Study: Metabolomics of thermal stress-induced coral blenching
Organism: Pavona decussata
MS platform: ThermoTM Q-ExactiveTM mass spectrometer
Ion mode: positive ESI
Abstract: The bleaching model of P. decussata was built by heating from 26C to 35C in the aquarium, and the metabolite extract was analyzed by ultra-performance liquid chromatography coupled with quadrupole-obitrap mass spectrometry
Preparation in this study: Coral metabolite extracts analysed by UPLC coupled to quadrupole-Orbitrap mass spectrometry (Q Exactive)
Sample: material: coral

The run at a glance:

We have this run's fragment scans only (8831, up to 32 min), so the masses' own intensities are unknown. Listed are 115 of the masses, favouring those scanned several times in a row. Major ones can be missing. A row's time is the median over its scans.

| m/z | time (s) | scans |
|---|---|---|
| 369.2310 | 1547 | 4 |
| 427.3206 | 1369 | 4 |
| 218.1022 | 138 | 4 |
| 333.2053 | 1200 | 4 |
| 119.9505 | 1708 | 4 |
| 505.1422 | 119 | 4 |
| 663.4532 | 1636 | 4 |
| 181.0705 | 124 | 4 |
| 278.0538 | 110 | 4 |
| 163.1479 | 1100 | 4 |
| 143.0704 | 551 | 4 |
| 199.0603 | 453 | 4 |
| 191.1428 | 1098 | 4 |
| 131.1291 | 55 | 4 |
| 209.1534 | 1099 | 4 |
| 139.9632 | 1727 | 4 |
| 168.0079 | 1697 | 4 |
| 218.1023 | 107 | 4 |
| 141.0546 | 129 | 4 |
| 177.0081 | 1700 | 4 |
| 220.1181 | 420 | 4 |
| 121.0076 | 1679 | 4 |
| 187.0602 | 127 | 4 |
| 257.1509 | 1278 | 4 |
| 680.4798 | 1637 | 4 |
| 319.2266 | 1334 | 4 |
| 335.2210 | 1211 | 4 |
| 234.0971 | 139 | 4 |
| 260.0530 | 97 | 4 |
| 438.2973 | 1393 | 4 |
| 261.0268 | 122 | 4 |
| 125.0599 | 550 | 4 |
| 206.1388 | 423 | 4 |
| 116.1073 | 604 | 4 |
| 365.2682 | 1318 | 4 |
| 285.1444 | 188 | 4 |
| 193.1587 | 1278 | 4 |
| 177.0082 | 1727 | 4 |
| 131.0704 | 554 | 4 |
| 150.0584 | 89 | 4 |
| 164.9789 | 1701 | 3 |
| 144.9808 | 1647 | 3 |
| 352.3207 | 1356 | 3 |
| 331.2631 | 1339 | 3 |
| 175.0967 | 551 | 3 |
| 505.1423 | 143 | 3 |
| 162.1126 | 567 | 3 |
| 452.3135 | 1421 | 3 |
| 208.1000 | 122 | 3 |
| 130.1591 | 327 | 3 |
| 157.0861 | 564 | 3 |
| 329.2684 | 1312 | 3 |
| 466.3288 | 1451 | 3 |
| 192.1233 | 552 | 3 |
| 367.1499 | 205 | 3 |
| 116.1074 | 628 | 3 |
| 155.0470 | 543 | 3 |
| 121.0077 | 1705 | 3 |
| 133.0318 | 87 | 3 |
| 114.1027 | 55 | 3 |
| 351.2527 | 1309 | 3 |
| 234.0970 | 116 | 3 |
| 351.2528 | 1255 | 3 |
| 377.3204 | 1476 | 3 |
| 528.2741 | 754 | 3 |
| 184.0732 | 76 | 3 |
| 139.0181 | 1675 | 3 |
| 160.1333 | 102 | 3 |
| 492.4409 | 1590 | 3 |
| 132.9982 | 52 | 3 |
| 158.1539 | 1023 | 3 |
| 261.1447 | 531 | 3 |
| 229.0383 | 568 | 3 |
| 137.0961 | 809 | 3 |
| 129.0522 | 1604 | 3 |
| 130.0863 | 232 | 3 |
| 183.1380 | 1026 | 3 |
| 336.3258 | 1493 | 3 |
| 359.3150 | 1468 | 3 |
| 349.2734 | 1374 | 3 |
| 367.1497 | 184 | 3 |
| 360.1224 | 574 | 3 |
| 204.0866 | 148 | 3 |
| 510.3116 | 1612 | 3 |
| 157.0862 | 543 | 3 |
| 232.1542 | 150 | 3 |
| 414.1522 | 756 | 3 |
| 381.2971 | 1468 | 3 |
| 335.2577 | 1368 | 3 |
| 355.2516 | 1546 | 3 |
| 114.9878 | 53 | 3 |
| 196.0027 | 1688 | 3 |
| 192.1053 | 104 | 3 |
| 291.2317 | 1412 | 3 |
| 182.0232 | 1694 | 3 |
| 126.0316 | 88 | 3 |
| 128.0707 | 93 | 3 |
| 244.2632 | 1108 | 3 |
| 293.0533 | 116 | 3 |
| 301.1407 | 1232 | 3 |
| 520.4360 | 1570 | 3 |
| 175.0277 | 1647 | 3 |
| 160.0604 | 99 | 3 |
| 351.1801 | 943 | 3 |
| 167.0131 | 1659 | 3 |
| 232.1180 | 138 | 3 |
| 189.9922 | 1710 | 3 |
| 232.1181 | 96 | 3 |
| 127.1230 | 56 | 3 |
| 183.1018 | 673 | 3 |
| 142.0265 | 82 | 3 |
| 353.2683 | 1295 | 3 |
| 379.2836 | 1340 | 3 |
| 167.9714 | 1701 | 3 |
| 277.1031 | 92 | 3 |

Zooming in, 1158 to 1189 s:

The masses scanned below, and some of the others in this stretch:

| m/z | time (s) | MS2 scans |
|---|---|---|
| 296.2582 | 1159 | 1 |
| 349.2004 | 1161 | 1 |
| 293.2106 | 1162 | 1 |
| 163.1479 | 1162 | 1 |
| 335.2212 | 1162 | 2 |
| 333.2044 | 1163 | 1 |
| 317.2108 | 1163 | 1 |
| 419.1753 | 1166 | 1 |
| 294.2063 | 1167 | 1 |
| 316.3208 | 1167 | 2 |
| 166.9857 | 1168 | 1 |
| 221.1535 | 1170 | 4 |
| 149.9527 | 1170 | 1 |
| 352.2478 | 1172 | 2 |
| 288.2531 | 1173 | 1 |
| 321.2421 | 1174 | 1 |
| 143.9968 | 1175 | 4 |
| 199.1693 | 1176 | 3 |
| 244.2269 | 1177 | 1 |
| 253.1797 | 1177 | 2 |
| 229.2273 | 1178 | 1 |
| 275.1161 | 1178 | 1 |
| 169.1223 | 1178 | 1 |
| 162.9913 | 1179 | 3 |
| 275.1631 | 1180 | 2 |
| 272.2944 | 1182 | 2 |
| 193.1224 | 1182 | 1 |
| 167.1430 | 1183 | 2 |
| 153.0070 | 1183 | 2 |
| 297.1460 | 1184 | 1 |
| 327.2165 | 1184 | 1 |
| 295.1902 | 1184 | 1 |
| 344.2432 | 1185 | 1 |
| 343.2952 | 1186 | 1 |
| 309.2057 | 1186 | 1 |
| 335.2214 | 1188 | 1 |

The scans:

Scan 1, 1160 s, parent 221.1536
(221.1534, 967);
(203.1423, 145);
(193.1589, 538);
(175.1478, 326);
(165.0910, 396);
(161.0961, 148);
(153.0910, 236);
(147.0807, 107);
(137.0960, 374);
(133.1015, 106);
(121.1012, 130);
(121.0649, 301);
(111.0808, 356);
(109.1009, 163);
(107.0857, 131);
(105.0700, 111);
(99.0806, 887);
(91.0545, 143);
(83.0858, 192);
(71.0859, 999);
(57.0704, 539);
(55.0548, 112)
The ion is C14H21O2+.
Peak formulas, by exact mass: 55.0548 = C4H7+ (loss of C10H14O2) | 57.0704 = C4H9+ (loss of C10H12O2) | 71.0859 = C5H11+ (loss of C9H10O2) | 83.0858 = C6H11+ (loss of C8H10O2) | 91.0545 = C7H7+ (loss of C7H14O2) | 99.0806 = C6H11O+ (loss of C8H10O) | 105.0700 = C8H9+ (loss of C6H12O2) | 107.0857 = C8H11+ (loss of C6H10O2) | 109.1009 = C8H13+ (loss of C6H8O2) | 111.0808 = C7H11O+ (loss of C7H10O) | 121.0649 = C8H9O+ (loss of C6H12O) | 121.1012 = C9H13+ (loss of C5H8O2) | 133.1015 = C10H13+ (loss of C4H8O2) | 137.0960 = C9H13O+ (loss of C5H8O) | 147.0807 = C10H11O+ (loss of C4H10O) | 153.0910 = C9H13O2+ (loss of C5H8) | 161.0961 = C11H13O+ (loss of C3H8O) | 165.0910 = C10H13O2+ (loss of C4H8) | 175.1478 = C13H19+ (loss of CH2O2) | 193.1589 = C13H21O+ (loss of CO) | 221.1534 = C14H21O2+ (precursor)

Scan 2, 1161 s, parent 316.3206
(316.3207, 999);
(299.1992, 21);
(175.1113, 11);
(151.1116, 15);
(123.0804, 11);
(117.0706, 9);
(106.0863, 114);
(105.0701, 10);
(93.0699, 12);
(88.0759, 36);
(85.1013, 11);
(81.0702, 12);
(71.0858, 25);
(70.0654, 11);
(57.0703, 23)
The ion is C19H42NO2+.
Peak formulas, by exact mass: 57.0703 = C4H9+ | 71.0858 = C5H11+ | 81.0702 = C6H9+ | 85.1013 = C6H13+ | 93.0699 = C7H9+ | 316.3207 = C19H42NO2+ (precursor)

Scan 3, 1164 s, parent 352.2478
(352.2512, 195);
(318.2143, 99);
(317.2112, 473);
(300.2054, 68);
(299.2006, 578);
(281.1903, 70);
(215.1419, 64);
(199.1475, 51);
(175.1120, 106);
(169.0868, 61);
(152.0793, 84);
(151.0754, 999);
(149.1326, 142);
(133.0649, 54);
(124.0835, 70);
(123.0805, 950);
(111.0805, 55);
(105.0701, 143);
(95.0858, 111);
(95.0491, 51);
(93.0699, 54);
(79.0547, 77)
Likely formula C20H30O4 ([M+NH4]+, ion C20H34NO4+).
Peak formulas, by exact mass: 79.0547 = C6H7+ | 93.0699 = C7H9+ | 95.0491 = C6H7O+ | 95.0858 = C7H11+ | 105.0701 = C8H9+ | 111.0805 = C7H11O+ | 123.0805 = C8H11O+ | 133.0649 = C9H9O+ | 149.1326 = C11H17+ | 151.0754 = C9H11O2+ | 169.0868 = C9H13O3+ (loss of C11H21NO) | 175.1120 = C12H15O+ (loss of C8H19NO3) | 281.1903 = C20H25O+ | 299.2006 = C20H27O2+ (loss of 2 H2O + NH3) | 317.2112 = C20H29O3+ (loss of H2O + NH3) | 352.2512 = C20H34NO4+ (precursor)

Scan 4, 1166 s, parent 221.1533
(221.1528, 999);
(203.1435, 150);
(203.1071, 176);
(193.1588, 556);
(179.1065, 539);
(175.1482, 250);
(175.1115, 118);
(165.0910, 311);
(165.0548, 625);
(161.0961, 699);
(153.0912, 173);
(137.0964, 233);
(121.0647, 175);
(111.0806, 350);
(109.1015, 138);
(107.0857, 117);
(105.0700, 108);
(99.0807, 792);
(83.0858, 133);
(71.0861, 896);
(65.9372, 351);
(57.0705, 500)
The ion is C14H21O2+.
Peak formulas, by exact mass: 57.0705 = C4H9+ (loss of C10H12O2) | 71.0861 = C5H11+ (loss of C9H10O2) | 83.0858 = C6H11+ (loss of C8H10O2) | 99.0807 = C6H11O+ (loss of C8H10O) | 105.0700 = C8H9+ (loss of C6H12O2) | 107.0857 = C8H11+ (loss of C6H10O2) | 109.1015 = C8H13+ (loss of C6H8O2) | 111.0806 = C7H11O+ (loss of C7H10O) | 121.0647 = C8H9O+ (loss of C6H12O) | 137.0964 = C9H13O+ (loss of C5H8O) | 153.0912 = C9H13O2+ (loss of C5H8) | 161.0961 = C11H13O+ (loss of C3H8O) | 165.0910 = C10H13O2+ (loss of C4H8) | 175.1115 = C12H15O+ (loss of C2H6O) | 175.1482 = C13H19+ (loss of CH2O2) | 179.1065 = C11H15O2+ (loss of C3H6) | 193.1588 = C13H21O+ (loss of CO) | 203.1435 = C14H19O+ (loss of H2O) | 221.1528 = C14H21O2+ (precursor)

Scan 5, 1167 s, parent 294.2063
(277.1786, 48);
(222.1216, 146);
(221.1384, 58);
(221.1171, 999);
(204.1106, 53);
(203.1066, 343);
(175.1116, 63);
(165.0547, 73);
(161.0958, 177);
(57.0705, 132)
The ion is C17H28NO3+.
Peak formulas, by exact mass: 57.0705 = C4H9+ | 161.0958 = C11H13O+ (loss of C6H15NO2) | 165.0547 = C9H9O3+ (loss of C8H19N) | 175.1116 = C12H15O+ (loss of C5H13NO2) | 221.1171 = C13H17O3+ (loss of C4H11N)

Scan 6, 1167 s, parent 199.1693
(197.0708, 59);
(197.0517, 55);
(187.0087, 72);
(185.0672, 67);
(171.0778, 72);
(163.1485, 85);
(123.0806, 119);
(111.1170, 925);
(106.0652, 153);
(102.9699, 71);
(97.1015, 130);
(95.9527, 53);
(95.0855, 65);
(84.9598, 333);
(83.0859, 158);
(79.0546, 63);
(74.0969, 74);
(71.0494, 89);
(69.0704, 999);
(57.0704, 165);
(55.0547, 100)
The ion is C12H23O2+.
Peak formulas, by exact mass: 55.0547 = C4H7+ (loss of C8H16O2) | 57.0704 = C4H9+ (loss of C8H14O2) | 69.0704 = C5H9+ (loss of C7H14O2) | 71.0494 = C4H7O+ (loss of C8H16O) | 79.0546 = C6H7+ | 83.0859 = C6H11+ (loss of C6H12O2) | 95.0855 = C7H11+ (loss of C5H12O2) | 97.1015 = C7H13+ (loss of C5H10O2) | 111.1170 = C8H15+ (loss of C4H8O2) | 163.1485 = C12H19+ (loss of 2 H2O)
Candidates, with the chance of each: CC(C)C(=O)OCC(C)(C)C(O)C(C)C as [M+H-H2O]+: 0.16 | (1-hydroxy-2,2,4-trimethylpentan-3-yl) 2-methylpropanoate, CC(C)C(=O)OC(C(C)C)C(C)(C)CO as [M+H-H2O]+: 0.07 | [(Z)-oct-5-enyl] 2-methylpropanoate, CCC=CCCCCOC(=O)C(C)C as [M+H]+: 0.04 | other: 0.73

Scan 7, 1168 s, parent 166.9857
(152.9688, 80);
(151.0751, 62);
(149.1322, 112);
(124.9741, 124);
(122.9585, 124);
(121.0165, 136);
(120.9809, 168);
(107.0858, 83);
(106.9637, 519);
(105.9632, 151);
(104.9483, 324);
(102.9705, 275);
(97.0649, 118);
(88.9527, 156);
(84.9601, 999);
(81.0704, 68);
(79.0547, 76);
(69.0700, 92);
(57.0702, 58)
Reads as inorganic or metal-containing ion.

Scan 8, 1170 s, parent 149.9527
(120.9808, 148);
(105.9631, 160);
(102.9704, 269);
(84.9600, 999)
Reads as inorganic or metal-containing ion.

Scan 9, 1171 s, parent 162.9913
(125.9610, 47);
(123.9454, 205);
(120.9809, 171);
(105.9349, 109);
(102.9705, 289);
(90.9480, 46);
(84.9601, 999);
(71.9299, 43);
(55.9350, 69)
Reads as inorganic or metal-containing ion.

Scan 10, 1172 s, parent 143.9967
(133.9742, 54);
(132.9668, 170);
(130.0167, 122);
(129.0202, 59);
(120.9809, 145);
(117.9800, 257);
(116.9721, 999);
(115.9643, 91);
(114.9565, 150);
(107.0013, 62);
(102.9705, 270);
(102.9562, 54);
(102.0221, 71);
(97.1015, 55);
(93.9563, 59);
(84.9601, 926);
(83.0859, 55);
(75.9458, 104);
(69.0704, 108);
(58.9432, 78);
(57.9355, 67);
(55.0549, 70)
Reads as inorganic or metal-containing ion.

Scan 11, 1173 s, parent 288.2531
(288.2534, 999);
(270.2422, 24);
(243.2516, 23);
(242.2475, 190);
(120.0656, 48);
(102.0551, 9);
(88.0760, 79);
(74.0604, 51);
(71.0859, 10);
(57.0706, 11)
Likely formula C16H33NO3 ([M+H]+, ion C16H34NO3+).
Peak formulas, by exact mass: 57.0706 = C4H9+ | 71.0859 = C5H11+ | 74.0604 = C3H8NO+ | 88.0760 = C4H10NO+ | 102.0551 = C4H8NO2+ (loss of C12H26O) | 120.0656 = C4H10NO3+ (loss of C12H24) | 242.2475 = C15H32NO+ (loss of CH2O2) | 270.2422 = C16H32NO2+ (loss of H2O) | 288.2534 = C16H34NO3+ (precursor)
Candidates for C16H33NO3 [M+H]+, with the chance of each: 2-[dodecyl(2-hydroxyethyl)amino]acetic acid, CCCCCCCCCCCCN(CCO)CC(=O)O: 0.12 | other: 0.88

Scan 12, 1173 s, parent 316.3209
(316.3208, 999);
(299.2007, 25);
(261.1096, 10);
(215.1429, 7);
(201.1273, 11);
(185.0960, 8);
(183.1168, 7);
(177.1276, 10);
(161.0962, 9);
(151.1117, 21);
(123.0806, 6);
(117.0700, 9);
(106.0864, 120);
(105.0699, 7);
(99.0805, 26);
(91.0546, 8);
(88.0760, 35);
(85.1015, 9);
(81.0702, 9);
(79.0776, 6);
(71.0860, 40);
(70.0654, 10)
Tentative composition C19H42NO2+.
Peak formulas, by exact mass: 70.0654 = C4H8N+ | 71.0860 = C5H11+ | 81.0702 = C6H9+ | 85.1015 = C6H13+ | 88.0760 = C4H10NO+ | 99.0805 = C6H11O+ | 106.0864 = C4H12NO2+ | 316.3208 = C19H42NO2+ (precursor)

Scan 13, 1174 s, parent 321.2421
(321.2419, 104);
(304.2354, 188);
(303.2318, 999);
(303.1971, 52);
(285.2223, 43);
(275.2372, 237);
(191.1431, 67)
Likely formula C20H32O3 ([M+H]+, ion C20H33O3+).
Peak formulas, by exact mass: 191.1431 = C13H19O+ (loss of C7H14O2) | 275.2372 = C19H31O+ (loss of CH2O2) | 285.2223 = C20H29O+ (loss of 2 H2O) | 303.2318 = C20H31O2+ (loss of H2O) | 321.2419 = C20H33O3+ (precursor)

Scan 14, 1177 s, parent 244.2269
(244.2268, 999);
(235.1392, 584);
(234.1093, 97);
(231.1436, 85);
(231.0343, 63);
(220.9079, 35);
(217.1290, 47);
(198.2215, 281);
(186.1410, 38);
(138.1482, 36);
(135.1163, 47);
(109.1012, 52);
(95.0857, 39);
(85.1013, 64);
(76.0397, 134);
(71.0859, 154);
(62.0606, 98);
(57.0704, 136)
Likely formula C14H29NO2 ([M+H]+, ion C14H30NO2+). Likely class: Carboxylic acids and derivatives.
Peak formulas, by exact mass: 57.0704 = C4H9+ (loss of C10H21NO2) | 62.0606 = C2H8NO+ (loss of C12H22O) | 71.0859 = C5H11+ (loss of C9H19NO2) | 76.0397 = C2H6NO2+ (loss of C12H24) | 85.1013 = C6H13+ (loss of C8H17NO2) | 95.0857 = C7H11+ | 109.1012 = C8H13+ | 198.2215 = C13H28N+ (loss of CH2O2) | 244.2268 = C14H30NO2+ (precursor)
Candidates for C14H29NO2 [M+H]+, with the chance of each: 2-(dodecylamino)acetic acid, CCCCCCCCCCCCNCC(=O)O: 0.18 | other: 0.82

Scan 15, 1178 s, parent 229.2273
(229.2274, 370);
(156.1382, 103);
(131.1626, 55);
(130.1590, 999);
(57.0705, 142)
Likely formula C13H28N2O ([M+H]+, ion C13H29N2O+).
Peak formulas, by exact mass: 57.0705 = C4H9+ (loss of C9H20N2O) | 130.1590 = C8H20N+ (loss of C5H9NO) | 156.1382 = C9H18NO+ (loss of C4H11N) | 229.2274 = C13H29N2O+ (precursor)
Candidates for C13H28N2O [M+H]+, with the chance of each: 1,1,3-tributylurea, CCCCNC(=O)N(CCCC)CCCC: 0.28 | other: 0.72

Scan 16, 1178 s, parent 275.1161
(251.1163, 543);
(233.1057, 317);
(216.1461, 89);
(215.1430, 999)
Reads as calcium adduct ion (CaC11H23O5+).

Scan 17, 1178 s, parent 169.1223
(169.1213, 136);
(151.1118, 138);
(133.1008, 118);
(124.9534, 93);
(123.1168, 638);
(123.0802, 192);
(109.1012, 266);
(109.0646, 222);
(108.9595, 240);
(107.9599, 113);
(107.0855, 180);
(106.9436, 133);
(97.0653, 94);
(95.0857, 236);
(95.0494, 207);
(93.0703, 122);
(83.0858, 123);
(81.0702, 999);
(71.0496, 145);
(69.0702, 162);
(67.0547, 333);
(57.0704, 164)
The ion is C10H17O2+.
Peak formulas, by exact mass: 57.0704 = C4H9+ (loss of C6H8O2) | 67.0547 = C5H7+ (loss of C5H10O2) | 69.0702 = C5H9+ (loss of C5H8O2) | 71.0496 = C4H7O+ (loss of C6H10O) | 81.0702 = C6H9+ (loss of C4H8O2) | 83.0858 = C6H11+ (loss of C4H6O2) | 93.0703 = C7H9+ (loss of C3H8O2) | 95.0494 = C6H7O+ (loss of C4H10O) | 95.0857 = C7H11+ (loss of C3H6O2) | 97.0653 = C6H9O+ (loss of C4H8O) | 107.0855 = C8H11+ (loss of C2H6O2) | 109.0646 = C7H9O+ (loss of C3H8O) | 109.1012 = C8H13+ (loss of C2H4O2) | 123.0802 = C8H11O+ (loss of C2H6O) | 123.1168 = C9H15+ (loss of CH2O2) | 133.1008 = C10H13+ (loss of 2 H2O) | 151.1118 = C10H15O+ (loss of H2O) | 169.1213 = C10H17O2+ (precursor)

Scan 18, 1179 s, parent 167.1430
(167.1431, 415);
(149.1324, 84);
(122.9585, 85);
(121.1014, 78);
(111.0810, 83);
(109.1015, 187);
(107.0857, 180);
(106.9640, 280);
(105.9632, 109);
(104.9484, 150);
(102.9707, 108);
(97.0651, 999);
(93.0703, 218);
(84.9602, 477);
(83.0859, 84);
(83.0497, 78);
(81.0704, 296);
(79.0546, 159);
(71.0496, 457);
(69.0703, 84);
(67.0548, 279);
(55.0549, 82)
Likely formula C11H18O ([M+H]+, ion C11H19O+).
Peak formulas, by exact mass: 55.0549 = C4H7+ (loss of C7H12O) | 67.0548 = C5H7+ (loss of C6H12O) | 69.0703 = C5H9+ (loss of C6H10O) | 71.0496 = C4H7O+ (loss of C7H12) | 79.0546 = C6H7+ (loss of C5H12O) | 81.0704 = C6H9+ (loss of C5H10O) | 83.0497 = C5H7O+ (loss of C6H12) | 83.0859 = C6H11+ (loss of C5H8O) | 93.0703 = C7H9+ (loss of C4H10O) | 97.0651 = C6H9O+ (loss of C5H10) | 107.0857 = C8H11+ (loss of C3H8O) | 109.1015 = C8H13+ (loss of C3H6O) | 111.0810 = C7H11O+ (loss of C4H8) | 121.1014 = C9H13+ (loss of C2H6O) | 149.1324 = C11H17+ (loss of H2O) | 167.1431 = C11H19O+ (precursor)
Candidates for C11H18O [M+H]+, with the chance of each: undeca-3,5-dien-2-one, CCCCCC=CC=CC(C)=O: 0.13 | undeca-1,3,5-trien-1-ol, CCCCCC=CC=CC=CO: 0.07 | other: 0.80

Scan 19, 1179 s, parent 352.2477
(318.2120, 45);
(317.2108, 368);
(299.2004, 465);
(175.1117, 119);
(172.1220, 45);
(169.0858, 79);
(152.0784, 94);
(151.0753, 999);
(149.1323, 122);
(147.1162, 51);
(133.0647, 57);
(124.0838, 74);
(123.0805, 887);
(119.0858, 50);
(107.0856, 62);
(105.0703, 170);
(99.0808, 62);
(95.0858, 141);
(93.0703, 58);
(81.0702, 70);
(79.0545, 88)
Likely formula C20H30O4 ([M+NH4]+, ion C20H34NO4+).
Peak formulas, by exact mass: 79.0545 = C6H7+ | 81.0702 = C6H9+ | 93.0703 = C7H9+ | 95.0858 = C7H11+ | 99.0808 = C6H11O+ | 105.0703 = C8H9+ | 107.0856 = C8H11+ | 119.0858 = C9H11+ | 123.0805 = C8H11O+ | 133.0647 = C9H9O+ | 147.1162 = C11H15+ | 149.1323 = C11H17+ | 151.0753 = C9H11O2+ | 169.0858 = C9H13O3+ (loss of C11H21NO) | 175.1117 = C12H15O+ (loss of C8H19NO3) | 299.2004 = C20H27O2+ (loss of 2 H2O + NH3) | 317.2108 = C20H29O3+ (loss of H2O + NH3)

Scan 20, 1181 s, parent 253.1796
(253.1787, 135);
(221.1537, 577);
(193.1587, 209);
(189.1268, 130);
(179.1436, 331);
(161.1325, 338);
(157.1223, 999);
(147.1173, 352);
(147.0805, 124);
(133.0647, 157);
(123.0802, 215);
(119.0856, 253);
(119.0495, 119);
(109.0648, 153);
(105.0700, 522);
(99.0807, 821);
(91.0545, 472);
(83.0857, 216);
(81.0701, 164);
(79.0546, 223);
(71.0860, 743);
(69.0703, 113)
The ion is C15H25O3+.
Peak formulas, by exact mass: 69.0703 = C5H9+ (loss of C10H16O3) | 71.0860 = C5H11+ (loss of C10H14O3) | 79.0546 = C6H7+ (loss of C9H18O3) | 81.0701 = C6H9+ (loss of C9H16O3) | 83.0857 = C6H11+ (loss of C9H14O3) | 91.0545 = C7H7+ (loss of C8H18O3) | 99.0807 = C6H11O+ (loss of C9H14O2) | 105.0700 = C8H9+ (loss of C7H16O3) | 109.0648 = C7H9O+ (loss of C8H16O2) | 119.0495 = C8H7O+ | 119.0856 = C9H11+ (loss of C6H14O3) | 123.0802 = C8H11O+ (loss of C7H14O2) | 133.0647 = C9H9O+ | 147.1173 = C11H15+ (loss of C4H10O3) | 157.1223 = C9H17O2+ (loss of C6H8O) | 161.1325 = C12H17+ (loss of C3H8O3) | 179.1436 = C12H19O+ (loss of C3H6O2) | 189.1268 = C13H17O+ | 193.1587 = C13H21O+ (loss of C2H4O2) | 221.1537 = C14H21O2+ (loss of CH4O) | 253.1787 = C15H25O3+ (precursor)

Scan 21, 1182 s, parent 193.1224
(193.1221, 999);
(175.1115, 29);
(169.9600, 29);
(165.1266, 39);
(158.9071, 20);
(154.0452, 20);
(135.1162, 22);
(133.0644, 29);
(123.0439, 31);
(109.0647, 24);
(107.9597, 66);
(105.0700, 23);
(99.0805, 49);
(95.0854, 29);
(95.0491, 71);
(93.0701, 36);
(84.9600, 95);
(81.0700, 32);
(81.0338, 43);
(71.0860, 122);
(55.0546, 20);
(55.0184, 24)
The ion is C12H17O2+.
Peak formulas, by exact mass: 55.0184 = C3H3O+ (loss of C9H14O) | 55.0546 = C4H7+ (loss of C8H10O2) | 71.0860 = C5H11+ (loss of C7H6O2) | 81.0338 = C5H5O+ (loss of C7H12O) | 81.0700 = C6H9+ (loss of C6H8O2) | 93.0701 = C7H9+ (loss of C5H8O2) | 95.0491 = C6H7O+ (loss of C6H10O) | 95.0854 = C7H11+ (loss of C5H6O2) | 99.0805 = C6H11O+ (loss of C6H6O) | 105.0700 = C8H9+ (loss of C4H8O2) | 109.0647 = C7H9O+ (loss of C5H8O) | 123.0439 = C7H7O2+ (loss of C5H10) | 133.0644 = C9H9O+ (loss of C3H8O) | 135.1162 = C10H15+ (loss of C2H2O2) | 175.1115 = C12H15O+ (loss of H2O) | 193.1221 = C12H17O2+ (precursor)
Candidates, with the chance of each: 1-(furan-2-yl)oct-1-en-3-one, CCCCCC(=O)C=Cc1ccco1 as [M+H]+: 0.21 | 3-(5-pentylfuran-2-yl)propanoic acid, CCCCCc1ccc(CCC(=O)O)o1 as [M+H-H2O]+: 0.06 | 2-(furan-2-ylmethylidene)heptanal, CCCCCC(C=O)=Cc1ccco1 as [M+H]+: 0.03 | other: 0.70

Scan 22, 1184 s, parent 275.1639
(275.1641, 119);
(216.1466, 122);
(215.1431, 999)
Likely formula C17H22O3 ([M+H]+, ion C17H23O3+).
Peak formulas, by exact mass: 215.1431 = C15H19O+ (loss of C2H4O2) | 275.1641 = C17H23O3+ (precursor)

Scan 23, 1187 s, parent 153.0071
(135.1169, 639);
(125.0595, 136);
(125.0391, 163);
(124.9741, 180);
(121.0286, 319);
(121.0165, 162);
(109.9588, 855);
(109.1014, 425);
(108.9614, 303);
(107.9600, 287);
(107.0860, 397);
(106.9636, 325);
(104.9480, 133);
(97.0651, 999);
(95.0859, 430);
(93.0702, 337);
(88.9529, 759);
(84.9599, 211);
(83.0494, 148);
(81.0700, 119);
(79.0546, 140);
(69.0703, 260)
Formula: undetermined. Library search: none.

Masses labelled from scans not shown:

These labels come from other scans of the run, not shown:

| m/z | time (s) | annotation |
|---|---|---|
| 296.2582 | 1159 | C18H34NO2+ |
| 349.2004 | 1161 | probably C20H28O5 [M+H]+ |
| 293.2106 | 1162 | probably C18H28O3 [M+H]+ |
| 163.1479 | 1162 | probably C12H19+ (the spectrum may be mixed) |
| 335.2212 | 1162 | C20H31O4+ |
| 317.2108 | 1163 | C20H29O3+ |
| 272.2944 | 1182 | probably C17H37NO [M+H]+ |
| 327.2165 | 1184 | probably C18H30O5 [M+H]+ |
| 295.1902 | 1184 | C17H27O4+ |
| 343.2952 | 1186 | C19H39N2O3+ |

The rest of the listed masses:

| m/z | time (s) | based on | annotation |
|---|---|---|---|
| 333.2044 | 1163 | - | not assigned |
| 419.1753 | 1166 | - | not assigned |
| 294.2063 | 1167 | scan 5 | C17H28NO3+ |
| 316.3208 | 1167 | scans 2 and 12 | C19H42NO2+ |
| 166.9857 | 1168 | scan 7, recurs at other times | probably an inorganic or metal-containing ion (perhaps background, or a peak's tail) |
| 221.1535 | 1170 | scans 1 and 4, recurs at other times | C14H21O2+ (perhaps background, or a peak's tail) |
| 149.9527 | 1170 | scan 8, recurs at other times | probably an inorganic or metal-containing ion (perhaps background, or a peak's tail) |
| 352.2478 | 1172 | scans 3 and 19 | probably C20H30O4 [M+NH4]+ |
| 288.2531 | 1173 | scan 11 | probably C16H33NO3 [M+H]+ |
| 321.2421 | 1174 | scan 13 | probably C20H32O3 [M+H]+ |
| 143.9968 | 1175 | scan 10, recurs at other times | probably an inorganic or metal-containing ion (perhaps background, or a peak's tail) |
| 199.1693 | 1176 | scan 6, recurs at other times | C12H23O2+ (perhaps background, or a peak's tail) |
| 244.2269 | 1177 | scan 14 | probably C14H29NO2 [M+H]+ |
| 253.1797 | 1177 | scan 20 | C15H25O3+ |
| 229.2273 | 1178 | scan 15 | probably C13H28N2O [M+H]+ |
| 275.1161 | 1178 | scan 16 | probably a calcium adduct ion |
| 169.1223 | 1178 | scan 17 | C10H17O2+ |
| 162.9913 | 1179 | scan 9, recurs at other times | probably an inorganic or metal-containing ion (perhaps background, or a peak's tail) |
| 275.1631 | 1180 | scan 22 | probably C17H22O3 [M+H]+ |
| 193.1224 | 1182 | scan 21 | C12H17O2+ |
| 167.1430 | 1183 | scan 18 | probably C11H18O [M+H]+ |
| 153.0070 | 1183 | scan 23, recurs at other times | not assigned (perhaps background, or a peak's tail) |
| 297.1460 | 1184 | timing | probably [M+Na]+ of the molecule that gives 275.1631 (C17H22O3) |
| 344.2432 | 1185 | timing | probably [M+NH4]+ of the molecule that gives 327.2165 (C18H30O5) |
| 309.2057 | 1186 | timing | probably [M+H-H2O]+ of the molecule that gives 327.2165 (C18H30O5) |
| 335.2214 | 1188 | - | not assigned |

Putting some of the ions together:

- At 1180 s, 2 masses probably come from one molecule, C17H22O3: 275.1631 [M+H]+ and 297.1460 [M+Na]+.
- At 1184 s, 3 masses probably come from one molecule, C18H30O5: 327.2165 [M+H]+, 344.2432 [M+NH4]+ and 309.2057 [M+H-H2O]+.